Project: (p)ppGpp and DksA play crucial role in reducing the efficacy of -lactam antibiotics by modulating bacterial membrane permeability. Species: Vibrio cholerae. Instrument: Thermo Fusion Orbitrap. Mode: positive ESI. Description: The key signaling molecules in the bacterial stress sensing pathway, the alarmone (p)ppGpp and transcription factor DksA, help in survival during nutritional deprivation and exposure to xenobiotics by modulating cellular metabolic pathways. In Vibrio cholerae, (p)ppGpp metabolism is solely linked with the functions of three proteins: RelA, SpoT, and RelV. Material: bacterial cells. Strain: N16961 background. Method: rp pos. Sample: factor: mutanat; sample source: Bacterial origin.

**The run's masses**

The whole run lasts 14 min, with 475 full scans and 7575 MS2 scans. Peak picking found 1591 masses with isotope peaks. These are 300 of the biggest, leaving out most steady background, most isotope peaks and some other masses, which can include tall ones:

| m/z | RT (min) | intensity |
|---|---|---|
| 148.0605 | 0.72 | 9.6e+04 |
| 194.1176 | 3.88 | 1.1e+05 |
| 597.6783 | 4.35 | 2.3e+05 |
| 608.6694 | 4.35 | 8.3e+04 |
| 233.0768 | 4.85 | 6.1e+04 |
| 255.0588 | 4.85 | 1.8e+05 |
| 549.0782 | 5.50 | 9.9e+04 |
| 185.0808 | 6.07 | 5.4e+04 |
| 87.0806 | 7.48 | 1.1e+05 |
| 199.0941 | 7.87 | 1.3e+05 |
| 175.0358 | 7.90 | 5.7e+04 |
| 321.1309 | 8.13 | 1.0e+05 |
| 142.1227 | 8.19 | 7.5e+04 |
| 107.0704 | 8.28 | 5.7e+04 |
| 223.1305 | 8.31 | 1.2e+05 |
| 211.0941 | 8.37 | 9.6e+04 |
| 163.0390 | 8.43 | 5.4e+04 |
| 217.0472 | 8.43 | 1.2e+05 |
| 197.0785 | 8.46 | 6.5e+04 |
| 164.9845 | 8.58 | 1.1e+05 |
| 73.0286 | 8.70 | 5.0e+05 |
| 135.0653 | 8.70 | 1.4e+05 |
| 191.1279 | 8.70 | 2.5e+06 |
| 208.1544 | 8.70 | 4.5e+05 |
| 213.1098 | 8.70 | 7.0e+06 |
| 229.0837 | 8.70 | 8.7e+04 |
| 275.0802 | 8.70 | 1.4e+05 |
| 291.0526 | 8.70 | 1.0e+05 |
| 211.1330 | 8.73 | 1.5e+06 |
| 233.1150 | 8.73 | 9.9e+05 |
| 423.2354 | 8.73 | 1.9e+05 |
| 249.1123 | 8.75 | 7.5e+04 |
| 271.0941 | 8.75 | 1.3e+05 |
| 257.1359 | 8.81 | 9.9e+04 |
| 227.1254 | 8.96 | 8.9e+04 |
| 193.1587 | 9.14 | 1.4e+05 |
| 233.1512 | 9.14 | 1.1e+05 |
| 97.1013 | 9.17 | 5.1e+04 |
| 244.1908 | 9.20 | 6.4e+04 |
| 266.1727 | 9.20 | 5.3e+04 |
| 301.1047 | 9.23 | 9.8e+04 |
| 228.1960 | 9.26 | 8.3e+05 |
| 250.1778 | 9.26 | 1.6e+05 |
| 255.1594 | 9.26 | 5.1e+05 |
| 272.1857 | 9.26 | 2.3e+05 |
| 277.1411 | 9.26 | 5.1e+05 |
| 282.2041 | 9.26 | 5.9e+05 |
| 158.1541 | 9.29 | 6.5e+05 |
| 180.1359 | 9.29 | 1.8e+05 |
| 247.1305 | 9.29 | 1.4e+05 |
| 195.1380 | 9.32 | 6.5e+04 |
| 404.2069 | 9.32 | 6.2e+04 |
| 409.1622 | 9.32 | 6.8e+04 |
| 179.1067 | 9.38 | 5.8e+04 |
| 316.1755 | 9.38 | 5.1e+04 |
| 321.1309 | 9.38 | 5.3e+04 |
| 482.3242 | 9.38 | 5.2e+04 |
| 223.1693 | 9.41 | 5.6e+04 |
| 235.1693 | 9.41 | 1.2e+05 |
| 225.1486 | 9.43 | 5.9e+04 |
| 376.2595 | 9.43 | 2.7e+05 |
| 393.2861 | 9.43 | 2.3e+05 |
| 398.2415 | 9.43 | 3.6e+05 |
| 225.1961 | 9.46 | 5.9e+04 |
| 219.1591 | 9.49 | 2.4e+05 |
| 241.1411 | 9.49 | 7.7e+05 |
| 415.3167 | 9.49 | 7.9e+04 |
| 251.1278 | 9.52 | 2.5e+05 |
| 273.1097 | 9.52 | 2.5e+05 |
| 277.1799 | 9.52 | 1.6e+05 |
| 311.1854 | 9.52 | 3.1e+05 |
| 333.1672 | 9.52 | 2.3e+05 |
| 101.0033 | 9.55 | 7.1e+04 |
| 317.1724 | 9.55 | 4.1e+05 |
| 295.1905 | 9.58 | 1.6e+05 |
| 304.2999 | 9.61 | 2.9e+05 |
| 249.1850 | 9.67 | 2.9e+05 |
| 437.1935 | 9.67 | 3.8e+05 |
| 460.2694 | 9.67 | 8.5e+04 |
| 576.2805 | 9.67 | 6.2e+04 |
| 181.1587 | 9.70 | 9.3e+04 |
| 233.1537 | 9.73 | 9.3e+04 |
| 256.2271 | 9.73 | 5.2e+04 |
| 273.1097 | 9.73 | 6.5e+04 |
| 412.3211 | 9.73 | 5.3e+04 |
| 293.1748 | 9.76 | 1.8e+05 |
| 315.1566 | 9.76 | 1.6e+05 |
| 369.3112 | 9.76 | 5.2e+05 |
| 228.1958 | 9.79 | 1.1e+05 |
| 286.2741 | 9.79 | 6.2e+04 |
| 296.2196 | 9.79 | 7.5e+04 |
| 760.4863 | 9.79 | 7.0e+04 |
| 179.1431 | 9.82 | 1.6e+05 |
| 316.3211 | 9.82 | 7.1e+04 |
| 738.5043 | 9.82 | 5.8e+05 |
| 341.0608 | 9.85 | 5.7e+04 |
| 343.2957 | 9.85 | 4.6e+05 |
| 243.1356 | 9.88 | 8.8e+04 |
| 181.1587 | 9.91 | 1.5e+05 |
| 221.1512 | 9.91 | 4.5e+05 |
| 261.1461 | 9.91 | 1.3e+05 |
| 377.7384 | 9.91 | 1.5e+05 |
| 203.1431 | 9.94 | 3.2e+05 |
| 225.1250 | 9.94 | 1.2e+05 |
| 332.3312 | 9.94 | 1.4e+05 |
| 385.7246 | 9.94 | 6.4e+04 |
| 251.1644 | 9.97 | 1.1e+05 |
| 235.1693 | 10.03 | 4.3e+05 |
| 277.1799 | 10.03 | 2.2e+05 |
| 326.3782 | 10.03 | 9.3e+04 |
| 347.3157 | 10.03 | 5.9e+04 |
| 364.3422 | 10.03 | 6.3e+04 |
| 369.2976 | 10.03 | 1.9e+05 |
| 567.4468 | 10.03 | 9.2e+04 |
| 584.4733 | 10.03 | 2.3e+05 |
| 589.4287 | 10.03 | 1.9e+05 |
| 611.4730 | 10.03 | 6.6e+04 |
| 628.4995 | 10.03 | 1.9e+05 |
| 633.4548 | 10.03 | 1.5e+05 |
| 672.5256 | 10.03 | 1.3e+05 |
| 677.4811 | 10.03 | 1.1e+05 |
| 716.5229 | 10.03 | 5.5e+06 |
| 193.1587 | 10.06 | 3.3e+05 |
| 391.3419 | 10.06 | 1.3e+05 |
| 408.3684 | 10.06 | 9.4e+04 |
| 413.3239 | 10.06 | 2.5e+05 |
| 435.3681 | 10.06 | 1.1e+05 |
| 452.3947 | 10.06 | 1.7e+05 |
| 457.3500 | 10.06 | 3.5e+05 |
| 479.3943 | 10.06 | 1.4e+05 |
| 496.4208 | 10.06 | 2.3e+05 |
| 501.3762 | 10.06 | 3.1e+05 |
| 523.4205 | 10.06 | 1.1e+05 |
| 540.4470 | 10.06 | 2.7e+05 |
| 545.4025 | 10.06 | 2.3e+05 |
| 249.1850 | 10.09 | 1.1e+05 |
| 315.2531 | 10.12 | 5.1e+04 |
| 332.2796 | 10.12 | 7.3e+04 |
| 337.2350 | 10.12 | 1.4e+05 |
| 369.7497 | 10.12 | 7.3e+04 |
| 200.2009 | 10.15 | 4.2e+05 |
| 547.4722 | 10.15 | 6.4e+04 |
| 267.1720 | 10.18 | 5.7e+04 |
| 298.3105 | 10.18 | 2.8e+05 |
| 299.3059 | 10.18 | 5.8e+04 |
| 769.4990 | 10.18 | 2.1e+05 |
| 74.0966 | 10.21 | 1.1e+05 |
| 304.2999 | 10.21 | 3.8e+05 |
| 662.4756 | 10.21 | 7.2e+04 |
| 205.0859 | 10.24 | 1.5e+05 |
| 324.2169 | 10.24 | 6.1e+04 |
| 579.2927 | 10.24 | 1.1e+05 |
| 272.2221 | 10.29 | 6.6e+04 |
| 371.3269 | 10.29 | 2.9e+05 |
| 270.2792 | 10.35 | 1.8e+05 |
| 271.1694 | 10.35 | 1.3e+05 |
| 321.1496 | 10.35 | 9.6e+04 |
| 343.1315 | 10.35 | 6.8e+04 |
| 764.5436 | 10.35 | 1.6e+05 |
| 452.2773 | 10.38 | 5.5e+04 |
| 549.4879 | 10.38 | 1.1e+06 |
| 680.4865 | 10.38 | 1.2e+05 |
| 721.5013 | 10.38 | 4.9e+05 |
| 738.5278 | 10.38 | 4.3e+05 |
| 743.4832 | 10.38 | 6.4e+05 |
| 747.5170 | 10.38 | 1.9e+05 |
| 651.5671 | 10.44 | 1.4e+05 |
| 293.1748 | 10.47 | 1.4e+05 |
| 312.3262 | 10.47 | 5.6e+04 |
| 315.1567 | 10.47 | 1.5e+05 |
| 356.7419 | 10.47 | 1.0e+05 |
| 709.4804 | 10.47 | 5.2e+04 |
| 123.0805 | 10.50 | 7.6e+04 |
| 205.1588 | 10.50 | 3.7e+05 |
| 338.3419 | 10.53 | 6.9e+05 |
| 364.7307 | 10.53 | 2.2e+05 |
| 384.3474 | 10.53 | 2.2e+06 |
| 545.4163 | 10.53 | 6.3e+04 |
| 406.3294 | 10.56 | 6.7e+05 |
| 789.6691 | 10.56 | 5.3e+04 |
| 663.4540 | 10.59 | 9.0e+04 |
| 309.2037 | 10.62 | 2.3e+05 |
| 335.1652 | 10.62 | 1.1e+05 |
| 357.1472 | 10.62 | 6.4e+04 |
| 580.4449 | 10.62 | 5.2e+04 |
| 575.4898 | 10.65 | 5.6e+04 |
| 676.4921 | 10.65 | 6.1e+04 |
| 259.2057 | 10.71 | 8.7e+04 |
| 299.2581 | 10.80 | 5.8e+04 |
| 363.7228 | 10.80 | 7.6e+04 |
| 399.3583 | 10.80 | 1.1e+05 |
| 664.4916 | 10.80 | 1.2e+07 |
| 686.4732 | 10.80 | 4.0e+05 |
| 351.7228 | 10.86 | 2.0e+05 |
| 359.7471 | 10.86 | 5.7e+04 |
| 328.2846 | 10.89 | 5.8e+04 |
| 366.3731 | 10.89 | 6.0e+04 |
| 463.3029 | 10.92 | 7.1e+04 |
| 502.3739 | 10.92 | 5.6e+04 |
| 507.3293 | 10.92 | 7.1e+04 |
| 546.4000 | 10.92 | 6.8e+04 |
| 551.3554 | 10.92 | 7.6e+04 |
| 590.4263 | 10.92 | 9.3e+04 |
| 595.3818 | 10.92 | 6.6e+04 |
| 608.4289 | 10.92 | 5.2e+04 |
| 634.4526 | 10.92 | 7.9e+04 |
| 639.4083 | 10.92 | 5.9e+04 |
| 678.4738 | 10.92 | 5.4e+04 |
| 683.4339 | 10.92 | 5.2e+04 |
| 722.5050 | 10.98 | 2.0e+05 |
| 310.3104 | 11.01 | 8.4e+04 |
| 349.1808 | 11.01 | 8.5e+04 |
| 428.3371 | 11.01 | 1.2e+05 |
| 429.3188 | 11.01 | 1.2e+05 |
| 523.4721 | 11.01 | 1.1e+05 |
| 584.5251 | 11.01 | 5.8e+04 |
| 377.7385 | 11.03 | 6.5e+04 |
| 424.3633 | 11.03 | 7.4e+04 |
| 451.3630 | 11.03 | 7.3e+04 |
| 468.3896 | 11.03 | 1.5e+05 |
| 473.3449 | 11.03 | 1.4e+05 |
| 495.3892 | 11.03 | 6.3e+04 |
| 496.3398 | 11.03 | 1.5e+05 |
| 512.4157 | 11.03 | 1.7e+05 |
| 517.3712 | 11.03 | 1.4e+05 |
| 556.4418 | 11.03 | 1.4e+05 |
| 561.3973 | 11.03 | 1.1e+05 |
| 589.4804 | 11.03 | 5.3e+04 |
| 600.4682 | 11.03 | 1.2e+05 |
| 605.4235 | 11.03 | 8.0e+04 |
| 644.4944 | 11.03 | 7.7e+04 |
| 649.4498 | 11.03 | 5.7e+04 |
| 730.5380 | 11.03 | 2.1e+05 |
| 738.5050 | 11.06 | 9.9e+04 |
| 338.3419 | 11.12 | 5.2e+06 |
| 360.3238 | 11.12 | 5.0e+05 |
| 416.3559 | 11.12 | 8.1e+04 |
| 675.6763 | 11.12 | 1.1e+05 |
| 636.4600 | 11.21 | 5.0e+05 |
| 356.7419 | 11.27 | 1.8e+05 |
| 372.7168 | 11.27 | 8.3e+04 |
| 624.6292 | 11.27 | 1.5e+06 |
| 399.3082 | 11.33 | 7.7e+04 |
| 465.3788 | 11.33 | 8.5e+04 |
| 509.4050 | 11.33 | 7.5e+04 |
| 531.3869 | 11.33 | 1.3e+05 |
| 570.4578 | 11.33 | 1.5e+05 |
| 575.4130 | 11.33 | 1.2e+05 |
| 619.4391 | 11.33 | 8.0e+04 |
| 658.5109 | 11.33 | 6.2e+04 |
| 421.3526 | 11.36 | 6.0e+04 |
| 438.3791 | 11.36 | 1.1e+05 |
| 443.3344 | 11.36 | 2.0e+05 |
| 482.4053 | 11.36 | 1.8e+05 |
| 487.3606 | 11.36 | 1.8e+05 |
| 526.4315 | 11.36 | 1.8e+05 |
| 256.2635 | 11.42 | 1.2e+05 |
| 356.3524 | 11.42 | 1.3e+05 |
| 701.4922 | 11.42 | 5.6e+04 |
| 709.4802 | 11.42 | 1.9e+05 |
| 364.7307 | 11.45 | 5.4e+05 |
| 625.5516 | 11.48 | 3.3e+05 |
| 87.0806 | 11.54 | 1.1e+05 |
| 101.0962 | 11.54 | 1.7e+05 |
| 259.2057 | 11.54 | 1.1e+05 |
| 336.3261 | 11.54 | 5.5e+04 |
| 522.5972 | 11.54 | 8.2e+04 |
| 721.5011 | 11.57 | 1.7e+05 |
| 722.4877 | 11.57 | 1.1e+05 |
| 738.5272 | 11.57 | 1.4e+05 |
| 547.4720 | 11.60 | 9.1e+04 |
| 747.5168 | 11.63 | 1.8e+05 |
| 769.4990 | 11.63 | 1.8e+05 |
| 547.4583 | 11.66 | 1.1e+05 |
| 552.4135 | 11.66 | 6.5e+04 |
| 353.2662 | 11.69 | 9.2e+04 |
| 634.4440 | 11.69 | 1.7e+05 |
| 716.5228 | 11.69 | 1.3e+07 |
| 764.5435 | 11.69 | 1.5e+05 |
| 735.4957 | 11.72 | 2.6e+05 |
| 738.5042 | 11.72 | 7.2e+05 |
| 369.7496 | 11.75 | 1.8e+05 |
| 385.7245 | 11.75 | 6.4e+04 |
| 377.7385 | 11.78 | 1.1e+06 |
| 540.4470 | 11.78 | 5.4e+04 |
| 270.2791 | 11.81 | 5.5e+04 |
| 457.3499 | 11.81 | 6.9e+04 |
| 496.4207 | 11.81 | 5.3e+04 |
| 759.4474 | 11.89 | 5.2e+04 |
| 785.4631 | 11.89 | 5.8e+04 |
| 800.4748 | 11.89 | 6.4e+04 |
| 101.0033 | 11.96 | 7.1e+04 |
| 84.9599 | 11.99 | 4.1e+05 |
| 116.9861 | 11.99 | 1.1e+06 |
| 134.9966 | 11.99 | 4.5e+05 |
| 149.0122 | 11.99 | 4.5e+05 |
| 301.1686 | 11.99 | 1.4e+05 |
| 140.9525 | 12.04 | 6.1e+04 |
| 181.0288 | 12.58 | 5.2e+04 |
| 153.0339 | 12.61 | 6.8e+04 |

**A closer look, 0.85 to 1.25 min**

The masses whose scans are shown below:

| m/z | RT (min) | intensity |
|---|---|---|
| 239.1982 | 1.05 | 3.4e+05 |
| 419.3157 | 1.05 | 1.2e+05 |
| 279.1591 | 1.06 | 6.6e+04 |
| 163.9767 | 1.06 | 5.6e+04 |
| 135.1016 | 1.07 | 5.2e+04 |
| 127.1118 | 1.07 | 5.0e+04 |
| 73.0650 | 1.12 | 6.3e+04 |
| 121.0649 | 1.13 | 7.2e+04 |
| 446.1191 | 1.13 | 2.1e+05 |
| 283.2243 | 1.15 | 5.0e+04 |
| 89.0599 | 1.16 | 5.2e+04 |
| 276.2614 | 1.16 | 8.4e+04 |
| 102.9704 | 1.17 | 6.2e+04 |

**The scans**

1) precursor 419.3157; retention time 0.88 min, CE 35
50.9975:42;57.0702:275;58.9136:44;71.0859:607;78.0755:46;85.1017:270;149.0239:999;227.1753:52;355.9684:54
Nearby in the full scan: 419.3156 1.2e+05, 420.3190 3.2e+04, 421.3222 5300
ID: Level 4: C26H42O4 | [M+H]+.
Peak assignments:
- 57.0702 = C4H9+
- 71.0859 = C5H11+
- 85.1017 = C6H13+
- 149.0239 = C8H5O3+

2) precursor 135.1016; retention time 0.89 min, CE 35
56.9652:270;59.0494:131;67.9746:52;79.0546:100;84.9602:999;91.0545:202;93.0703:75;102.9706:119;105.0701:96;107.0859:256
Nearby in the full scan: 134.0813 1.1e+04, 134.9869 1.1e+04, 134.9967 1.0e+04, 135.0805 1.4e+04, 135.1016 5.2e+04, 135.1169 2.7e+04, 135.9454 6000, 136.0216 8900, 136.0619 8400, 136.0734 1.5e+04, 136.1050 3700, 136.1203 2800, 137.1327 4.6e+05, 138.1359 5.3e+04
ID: Best ion formula, uncertain: C6H15O3+. Much of the strong signal is not assigned to this ion. The spectrum may be mixed.

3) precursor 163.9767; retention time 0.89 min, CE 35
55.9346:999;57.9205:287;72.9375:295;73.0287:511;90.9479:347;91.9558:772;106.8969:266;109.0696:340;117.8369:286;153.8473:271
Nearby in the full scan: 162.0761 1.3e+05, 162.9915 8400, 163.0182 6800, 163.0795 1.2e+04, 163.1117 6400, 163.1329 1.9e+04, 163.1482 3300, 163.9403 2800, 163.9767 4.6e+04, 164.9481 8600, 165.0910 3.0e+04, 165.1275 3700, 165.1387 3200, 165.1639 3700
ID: Reads as inorganic or metal-containing ion. Estimated probability 0.65.

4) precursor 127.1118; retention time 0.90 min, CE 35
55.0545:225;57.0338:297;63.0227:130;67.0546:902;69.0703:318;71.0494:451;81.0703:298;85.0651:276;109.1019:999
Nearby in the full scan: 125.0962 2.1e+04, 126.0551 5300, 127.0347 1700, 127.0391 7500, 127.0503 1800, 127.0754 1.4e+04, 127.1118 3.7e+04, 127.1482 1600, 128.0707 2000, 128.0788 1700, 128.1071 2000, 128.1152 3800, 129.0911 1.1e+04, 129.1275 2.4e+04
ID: Ion C8H15O+, likely [M+H]+ of C8H14O; structure open. Estimated probability 0.92.
Peak assignments:
- 55.0545 = C4H7+ (loss of C4H8O)
- 57.0338 = C3H5O+ (loss of C5H10)
- 67.0546 = C5H7+ (loss of C3H8O)
- 69.0703 = C5H9+ (loss of C3H6O)
- 71.0494 = C4H7O+ (loss of C4H8)
- 81.0703 = C6H9+ (loss of C2H6O)
- 85.0651 = C5H9O+ (loss of C3H6)
- 109.1019 = C8H13+ (loss of H2O)

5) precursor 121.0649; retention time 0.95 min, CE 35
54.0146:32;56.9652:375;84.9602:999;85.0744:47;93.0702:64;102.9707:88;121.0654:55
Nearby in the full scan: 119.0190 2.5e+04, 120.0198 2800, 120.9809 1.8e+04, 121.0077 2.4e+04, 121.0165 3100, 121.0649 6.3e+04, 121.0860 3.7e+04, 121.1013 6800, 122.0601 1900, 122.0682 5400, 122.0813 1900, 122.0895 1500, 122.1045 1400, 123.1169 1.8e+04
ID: Best ion formula, uncertain: C8H9O+. This spectrum alone may not be enough to confirm it. Much of the strong signal is not assigned to this ion. The spectrum may be mixed.

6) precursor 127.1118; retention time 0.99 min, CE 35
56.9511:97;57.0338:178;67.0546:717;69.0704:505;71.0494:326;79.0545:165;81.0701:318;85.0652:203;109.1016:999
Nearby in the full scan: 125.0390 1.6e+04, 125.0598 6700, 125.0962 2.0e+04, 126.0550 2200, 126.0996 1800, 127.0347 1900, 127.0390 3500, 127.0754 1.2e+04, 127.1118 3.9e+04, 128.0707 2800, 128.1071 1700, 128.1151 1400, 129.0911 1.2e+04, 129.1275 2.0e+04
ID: Ion C8H15O+, likely [M+H]+ of C8H14O; structure open. Estimated probability 0.92.
Peak assignments:
- 57.0338 = C3H5O+ (loss of C5H10)
- 67.0546 = C5H7+ (loss of C3H8O)
- 69.0704 = C5H9+ (loss of C3H6O)
- 71.0494 = C4H7O+ (loss of C4H8)
- 79.0545 = C6H7+
- 81.0701 = C6H9+ (loss of C2H6O)
- 85.0652 = C5H9O+ (loss of C3H6)
- 109.1016 = C8H13+ (loss of H2O)

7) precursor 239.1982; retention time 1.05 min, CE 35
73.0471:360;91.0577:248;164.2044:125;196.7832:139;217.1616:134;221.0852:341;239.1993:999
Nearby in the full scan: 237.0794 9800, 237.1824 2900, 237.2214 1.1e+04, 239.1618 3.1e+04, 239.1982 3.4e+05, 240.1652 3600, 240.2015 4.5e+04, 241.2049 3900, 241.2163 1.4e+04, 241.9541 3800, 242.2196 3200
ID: Reads as siloxane background ion. Estimated probability 0.95.

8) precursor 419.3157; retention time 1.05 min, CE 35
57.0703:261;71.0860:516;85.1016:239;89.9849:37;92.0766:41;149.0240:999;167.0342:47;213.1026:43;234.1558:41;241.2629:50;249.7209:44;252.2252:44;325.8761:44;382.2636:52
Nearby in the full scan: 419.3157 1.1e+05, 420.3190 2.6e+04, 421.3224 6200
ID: Ranked ion formulas (unconfirmed): C26H43O4+ 0.89. If right, neutral C26H42O4, [M+H]+. If C26H43O4+: assigned ions: 167.0342 C8H7O4+, 149.0240 C8H5O3+, 85.1016 C6H13+, 71.0860 C5H11+, 57.0703 C4H9+.

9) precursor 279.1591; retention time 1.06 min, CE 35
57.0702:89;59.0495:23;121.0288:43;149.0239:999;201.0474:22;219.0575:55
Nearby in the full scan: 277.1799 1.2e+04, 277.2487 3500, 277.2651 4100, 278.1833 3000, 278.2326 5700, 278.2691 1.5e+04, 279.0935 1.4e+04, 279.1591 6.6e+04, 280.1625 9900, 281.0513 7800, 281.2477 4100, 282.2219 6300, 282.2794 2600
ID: [M+H]+ of C16H22O4; probably Dibutyl phthalate, CCCCOC(=O)c1ccccc1C(=O)OCCCC or a near isomer. Estimated probability 0.82. Class: Benzene and substituted derivatives.
Peak assignments:
- 57.0702 = C4H9+
- 121.0288 = C7H5O2+
- 149.0239 = C8H5O3+

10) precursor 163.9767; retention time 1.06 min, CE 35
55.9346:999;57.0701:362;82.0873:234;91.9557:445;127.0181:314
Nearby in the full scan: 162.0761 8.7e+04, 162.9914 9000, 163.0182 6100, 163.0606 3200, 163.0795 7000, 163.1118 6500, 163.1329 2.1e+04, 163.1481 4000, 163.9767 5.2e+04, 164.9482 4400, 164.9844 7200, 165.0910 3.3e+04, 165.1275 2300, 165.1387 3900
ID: Reads as inorganic or metal-containing ion. A better scan would help confirm this. Estimated probability 0.78.

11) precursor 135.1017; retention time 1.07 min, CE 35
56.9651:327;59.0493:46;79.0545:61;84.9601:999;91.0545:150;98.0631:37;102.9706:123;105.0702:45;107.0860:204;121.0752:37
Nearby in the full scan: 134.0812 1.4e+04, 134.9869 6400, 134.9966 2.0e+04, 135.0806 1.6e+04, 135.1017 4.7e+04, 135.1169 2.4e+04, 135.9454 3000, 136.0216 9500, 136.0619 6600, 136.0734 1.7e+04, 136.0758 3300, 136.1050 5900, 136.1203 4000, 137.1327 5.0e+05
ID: Best ion formula, uncertain: C6H15O3+. Much of the strong signal is not assigned to this ion. The spectrum may be mixed.

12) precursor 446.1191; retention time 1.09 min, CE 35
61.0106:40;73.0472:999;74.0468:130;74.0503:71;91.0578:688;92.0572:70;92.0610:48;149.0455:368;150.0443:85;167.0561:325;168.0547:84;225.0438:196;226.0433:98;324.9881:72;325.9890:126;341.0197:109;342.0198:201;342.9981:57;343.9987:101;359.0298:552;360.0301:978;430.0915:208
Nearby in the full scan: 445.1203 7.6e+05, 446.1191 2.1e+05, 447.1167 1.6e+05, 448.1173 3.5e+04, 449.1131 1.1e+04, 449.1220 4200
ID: Reads as siloxane background ion. Estimated probability 0.95.

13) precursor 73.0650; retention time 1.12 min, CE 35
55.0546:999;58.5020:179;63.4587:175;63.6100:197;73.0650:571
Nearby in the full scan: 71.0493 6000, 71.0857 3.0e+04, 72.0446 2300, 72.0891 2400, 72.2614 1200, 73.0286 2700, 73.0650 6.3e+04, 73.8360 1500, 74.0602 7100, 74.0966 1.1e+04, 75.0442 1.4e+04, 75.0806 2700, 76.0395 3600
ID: Ion C4H9O+, likely [M+H]+ of C4H8O; structure open. A better scan would help confirm this. Estimated probability 0.89.
Candidates for C4H8O [M+H]+, with the chance of each:
- 2-methylpropanal, CC(C)C=O (19%)
- Butanone, CCC(C)=O (8%)
- 3-Buten-1-ol, C=CCCO (7%)
- Cyclobutanol, OC1CCC1 (5%)
- Tetrahydrofuran, C1CCOC1 (3%)
- not listed (58%)
Peak assignments:
- 55.0546 = C4H7+ (loss of H2O)
- 73.0650 = precursor

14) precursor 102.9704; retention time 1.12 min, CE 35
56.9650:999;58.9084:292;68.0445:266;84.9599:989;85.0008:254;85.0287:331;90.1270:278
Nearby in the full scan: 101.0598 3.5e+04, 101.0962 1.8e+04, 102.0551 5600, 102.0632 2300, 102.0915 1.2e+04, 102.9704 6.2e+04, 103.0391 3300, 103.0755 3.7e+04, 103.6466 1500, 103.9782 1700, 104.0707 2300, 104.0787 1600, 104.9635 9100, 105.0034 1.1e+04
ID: Reads as inorganic or metal-containing ion. Estimated probability 0.80.

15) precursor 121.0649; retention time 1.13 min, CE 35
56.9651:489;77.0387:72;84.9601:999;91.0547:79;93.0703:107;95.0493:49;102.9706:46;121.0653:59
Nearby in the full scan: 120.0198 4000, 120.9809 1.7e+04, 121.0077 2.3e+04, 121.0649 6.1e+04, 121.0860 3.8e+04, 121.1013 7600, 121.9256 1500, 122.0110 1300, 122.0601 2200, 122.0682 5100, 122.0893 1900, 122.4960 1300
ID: Best ion formula, uncertain: C8H9O+. This spectrum alone may not be enough to confirm it. Much of the strong signal is not assigned to this ion. The spectrum may be mixed.

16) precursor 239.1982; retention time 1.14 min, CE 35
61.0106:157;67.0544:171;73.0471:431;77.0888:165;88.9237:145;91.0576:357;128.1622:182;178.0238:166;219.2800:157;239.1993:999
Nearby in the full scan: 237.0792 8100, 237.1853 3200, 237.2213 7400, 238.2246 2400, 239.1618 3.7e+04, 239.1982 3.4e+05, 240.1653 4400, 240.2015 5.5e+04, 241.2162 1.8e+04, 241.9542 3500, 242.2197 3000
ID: Reads as siloxane background ion. A better scan would help confirm this. Estimated probability 0.93.

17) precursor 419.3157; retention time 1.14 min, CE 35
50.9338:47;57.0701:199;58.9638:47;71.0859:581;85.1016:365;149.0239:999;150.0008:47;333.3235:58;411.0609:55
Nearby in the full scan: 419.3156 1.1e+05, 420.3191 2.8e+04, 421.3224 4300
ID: Ranked ion formulas (unconfirmed): C26H43O4+ 0.89. If right, neutral C26H42O4, [M+H]+. If C26H43O4+: fragments: 149.0239 C8H5O3+, 85.1016 C6H13+, 71.0859 C5H11+, 57.0701 C4H9+. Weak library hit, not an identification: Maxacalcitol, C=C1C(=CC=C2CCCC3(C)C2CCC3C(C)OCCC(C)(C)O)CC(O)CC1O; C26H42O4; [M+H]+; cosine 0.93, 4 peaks.

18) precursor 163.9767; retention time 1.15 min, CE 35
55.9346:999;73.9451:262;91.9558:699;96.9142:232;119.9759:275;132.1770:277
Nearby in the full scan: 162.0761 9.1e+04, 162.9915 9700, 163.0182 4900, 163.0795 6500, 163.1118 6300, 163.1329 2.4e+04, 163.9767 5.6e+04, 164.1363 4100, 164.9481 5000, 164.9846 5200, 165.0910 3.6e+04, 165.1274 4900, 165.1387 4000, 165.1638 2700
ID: Reads as inorganic or metal-containing ion. Estimated probability 0.80.

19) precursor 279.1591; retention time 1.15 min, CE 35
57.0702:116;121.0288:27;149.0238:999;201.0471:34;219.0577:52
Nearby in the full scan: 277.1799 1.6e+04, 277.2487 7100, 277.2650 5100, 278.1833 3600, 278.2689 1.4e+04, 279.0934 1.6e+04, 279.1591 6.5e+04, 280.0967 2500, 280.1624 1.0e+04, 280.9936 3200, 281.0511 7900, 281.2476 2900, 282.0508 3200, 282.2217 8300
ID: [M+H]+ of C16H22O4; probably Dibutyl phthalate, CCCCOC(=O)c1ccccc1C(=O)OCCCC or a near isomer. Estimated probability 0.82. Class: Benzene and substituted derivatives.
Peak assignments:
- 57.0702 = C4H9+
- 149.0238 = C8H5O3+

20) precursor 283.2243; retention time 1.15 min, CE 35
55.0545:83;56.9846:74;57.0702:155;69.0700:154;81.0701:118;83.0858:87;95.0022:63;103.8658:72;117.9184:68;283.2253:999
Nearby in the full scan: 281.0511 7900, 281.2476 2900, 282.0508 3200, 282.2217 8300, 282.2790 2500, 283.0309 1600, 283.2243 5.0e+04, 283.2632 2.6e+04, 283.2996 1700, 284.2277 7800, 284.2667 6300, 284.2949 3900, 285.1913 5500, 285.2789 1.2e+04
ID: Ion C15H32NaO3+, likely [M+Na]+ of C15H32O3; structure open. Estimated probability 0.90. Class: Organooxygen compounds. This ion alone may not settle the call.
Peak assignments:
- 55.0545 = C4H7+
- 57.0702 = C4H9+
- 69.0700 = C5H9+
- 81.0701 = C6H9+
- 83.0858 = C6H11+
- 283.2253 = precursor

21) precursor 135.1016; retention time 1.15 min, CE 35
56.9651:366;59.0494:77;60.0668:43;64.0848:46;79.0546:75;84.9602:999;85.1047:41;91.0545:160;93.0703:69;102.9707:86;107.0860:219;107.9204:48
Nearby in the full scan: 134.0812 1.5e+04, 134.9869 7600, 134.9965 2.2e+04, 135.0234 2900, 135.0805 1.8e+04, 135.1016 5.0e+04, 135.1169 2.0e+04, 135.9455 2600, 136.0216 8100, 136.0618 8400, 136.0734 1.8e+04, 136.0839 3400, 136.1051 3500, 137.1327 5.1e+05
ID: Best ion formula, uncertain: C6H15O3+. Much of the strong signal is not assigned to this ion. The spectrum may be mixed.

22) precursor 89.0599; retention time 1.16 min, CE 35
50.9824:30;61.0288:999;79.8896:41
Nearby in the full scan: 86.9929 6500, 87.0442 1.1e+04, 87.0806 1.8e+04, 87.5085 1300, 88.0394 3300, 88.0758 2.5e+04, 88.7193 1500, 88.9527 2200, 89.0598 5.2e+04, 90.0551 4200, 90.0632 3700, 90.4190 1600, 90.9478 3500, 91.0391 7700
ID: Composition C4H9O2+; not identified further. A better scan would help confirm this. Estimated probability 0.97.
Candidates for C4H8O2 [M+H]+, with the chance of each:
- Ethyl acetate, CCOC(C)=O (19%)
- not listed (81%)
Peak assignments:
- 61.0288 = C2H5O2+ (loss of C2H4)

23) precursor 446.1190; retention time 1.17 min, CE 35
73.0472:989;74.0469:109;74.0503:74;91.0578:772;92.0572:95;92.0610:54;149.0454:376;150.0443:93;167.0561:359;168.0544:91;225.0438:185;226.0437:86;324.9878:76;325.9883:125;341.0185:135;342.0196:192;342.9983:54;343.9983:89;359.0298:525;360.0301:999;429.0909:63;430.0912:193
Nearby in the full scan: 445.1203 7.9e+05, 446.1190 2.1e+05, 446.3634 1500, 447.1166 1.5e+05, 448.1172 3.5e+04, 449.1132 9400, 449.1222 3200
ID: Reads as siloxane background ion. Estimated probability 0.95.

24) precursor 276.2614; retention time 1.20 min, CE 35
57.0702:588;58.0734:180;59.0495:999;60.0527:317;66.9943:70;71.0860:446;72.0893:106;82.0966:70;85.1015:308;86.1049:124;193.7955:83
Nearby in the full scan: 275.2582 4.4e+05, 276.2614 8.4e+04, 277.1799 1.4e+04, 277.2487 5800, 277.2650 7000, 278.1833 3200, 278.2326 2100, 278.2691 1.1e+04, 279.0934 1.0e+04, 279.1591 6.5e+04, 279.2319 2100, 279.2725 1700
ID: Ion C16H35O3+, likely [M+H]+ of C16H34O3; structure open. The selected precursor is its M+1 isotope peak. Estimated probability 0.92.

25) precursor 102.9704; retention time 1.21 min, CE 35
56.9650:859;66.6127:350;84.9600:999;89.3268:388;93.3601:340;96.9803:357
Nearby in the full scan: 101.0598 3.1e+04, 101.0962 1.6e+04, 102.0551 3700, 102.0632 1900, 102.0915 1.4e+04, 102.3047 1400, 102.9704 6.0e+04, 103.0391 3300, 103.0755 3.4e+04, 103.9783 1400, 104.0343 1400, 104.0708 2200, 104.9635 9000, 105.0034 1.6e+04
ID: Reads as inorganic or metal-containing ion. A better scan would help confirm this. Estimated probability 0.78.

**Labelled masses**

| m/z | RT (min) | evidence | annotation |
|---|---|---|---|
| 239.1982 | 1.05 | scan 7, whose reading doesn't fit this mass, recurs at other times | unassigned (perhaps background, or a peak's tail) |
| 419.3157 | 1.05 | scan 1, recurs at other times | probably C26H42O4 [M+H]+ (perhaps background, or a peak's tail) |
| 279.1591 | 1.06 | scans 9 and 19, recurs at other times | likely Dibutyl phthalate or an isomer, C16H22O4 [M+H]+, usually a lab contaminant (perhaps background, or a peak's tail) |
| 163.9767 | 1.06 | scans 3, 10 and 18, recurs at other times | probably an inorganic or metal-containing ion (perhaps background, or a peak's tail) |
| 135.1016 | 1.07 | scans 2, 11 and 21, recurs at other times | tentatively C6H15O3+ (the spectrum may be mixed) (perhaps background, or a peak's tail) |
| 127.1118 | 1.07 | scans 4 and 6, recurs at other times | probably C8H14O [M+H]+ (perhaps background, or a peak's tail) |
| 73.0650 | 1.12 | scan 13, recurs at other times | probably C4H8O [M+H]+ (perhaps background, or a peak's tail) |
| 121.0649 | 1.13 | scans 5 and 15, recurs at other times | tentatively C8H9O+ (the spectrum may be mixed) (perhaps background, or a peak's tail) |
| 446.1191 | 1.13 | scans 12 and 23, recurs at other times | probably a siloxane background ion (perhaps background, or a peak's tail) |
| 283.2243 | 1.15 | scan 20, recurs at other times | probably C15H32O3 [M+Na]+ (perhaps background, or a peak's tail) |
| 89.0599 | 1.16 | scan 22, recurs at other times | probably C4H9O2+ (perhaps background, or a peak's tail) |
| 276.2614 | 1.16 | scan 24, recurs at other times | perhaps an isotope peak of C16H35O3+ (perhaps background, or a peak's tail) |
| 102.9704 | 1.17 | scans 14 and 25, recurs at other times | probably an inorganic or metal-containing ion (perhaps background, or a peak's tail) |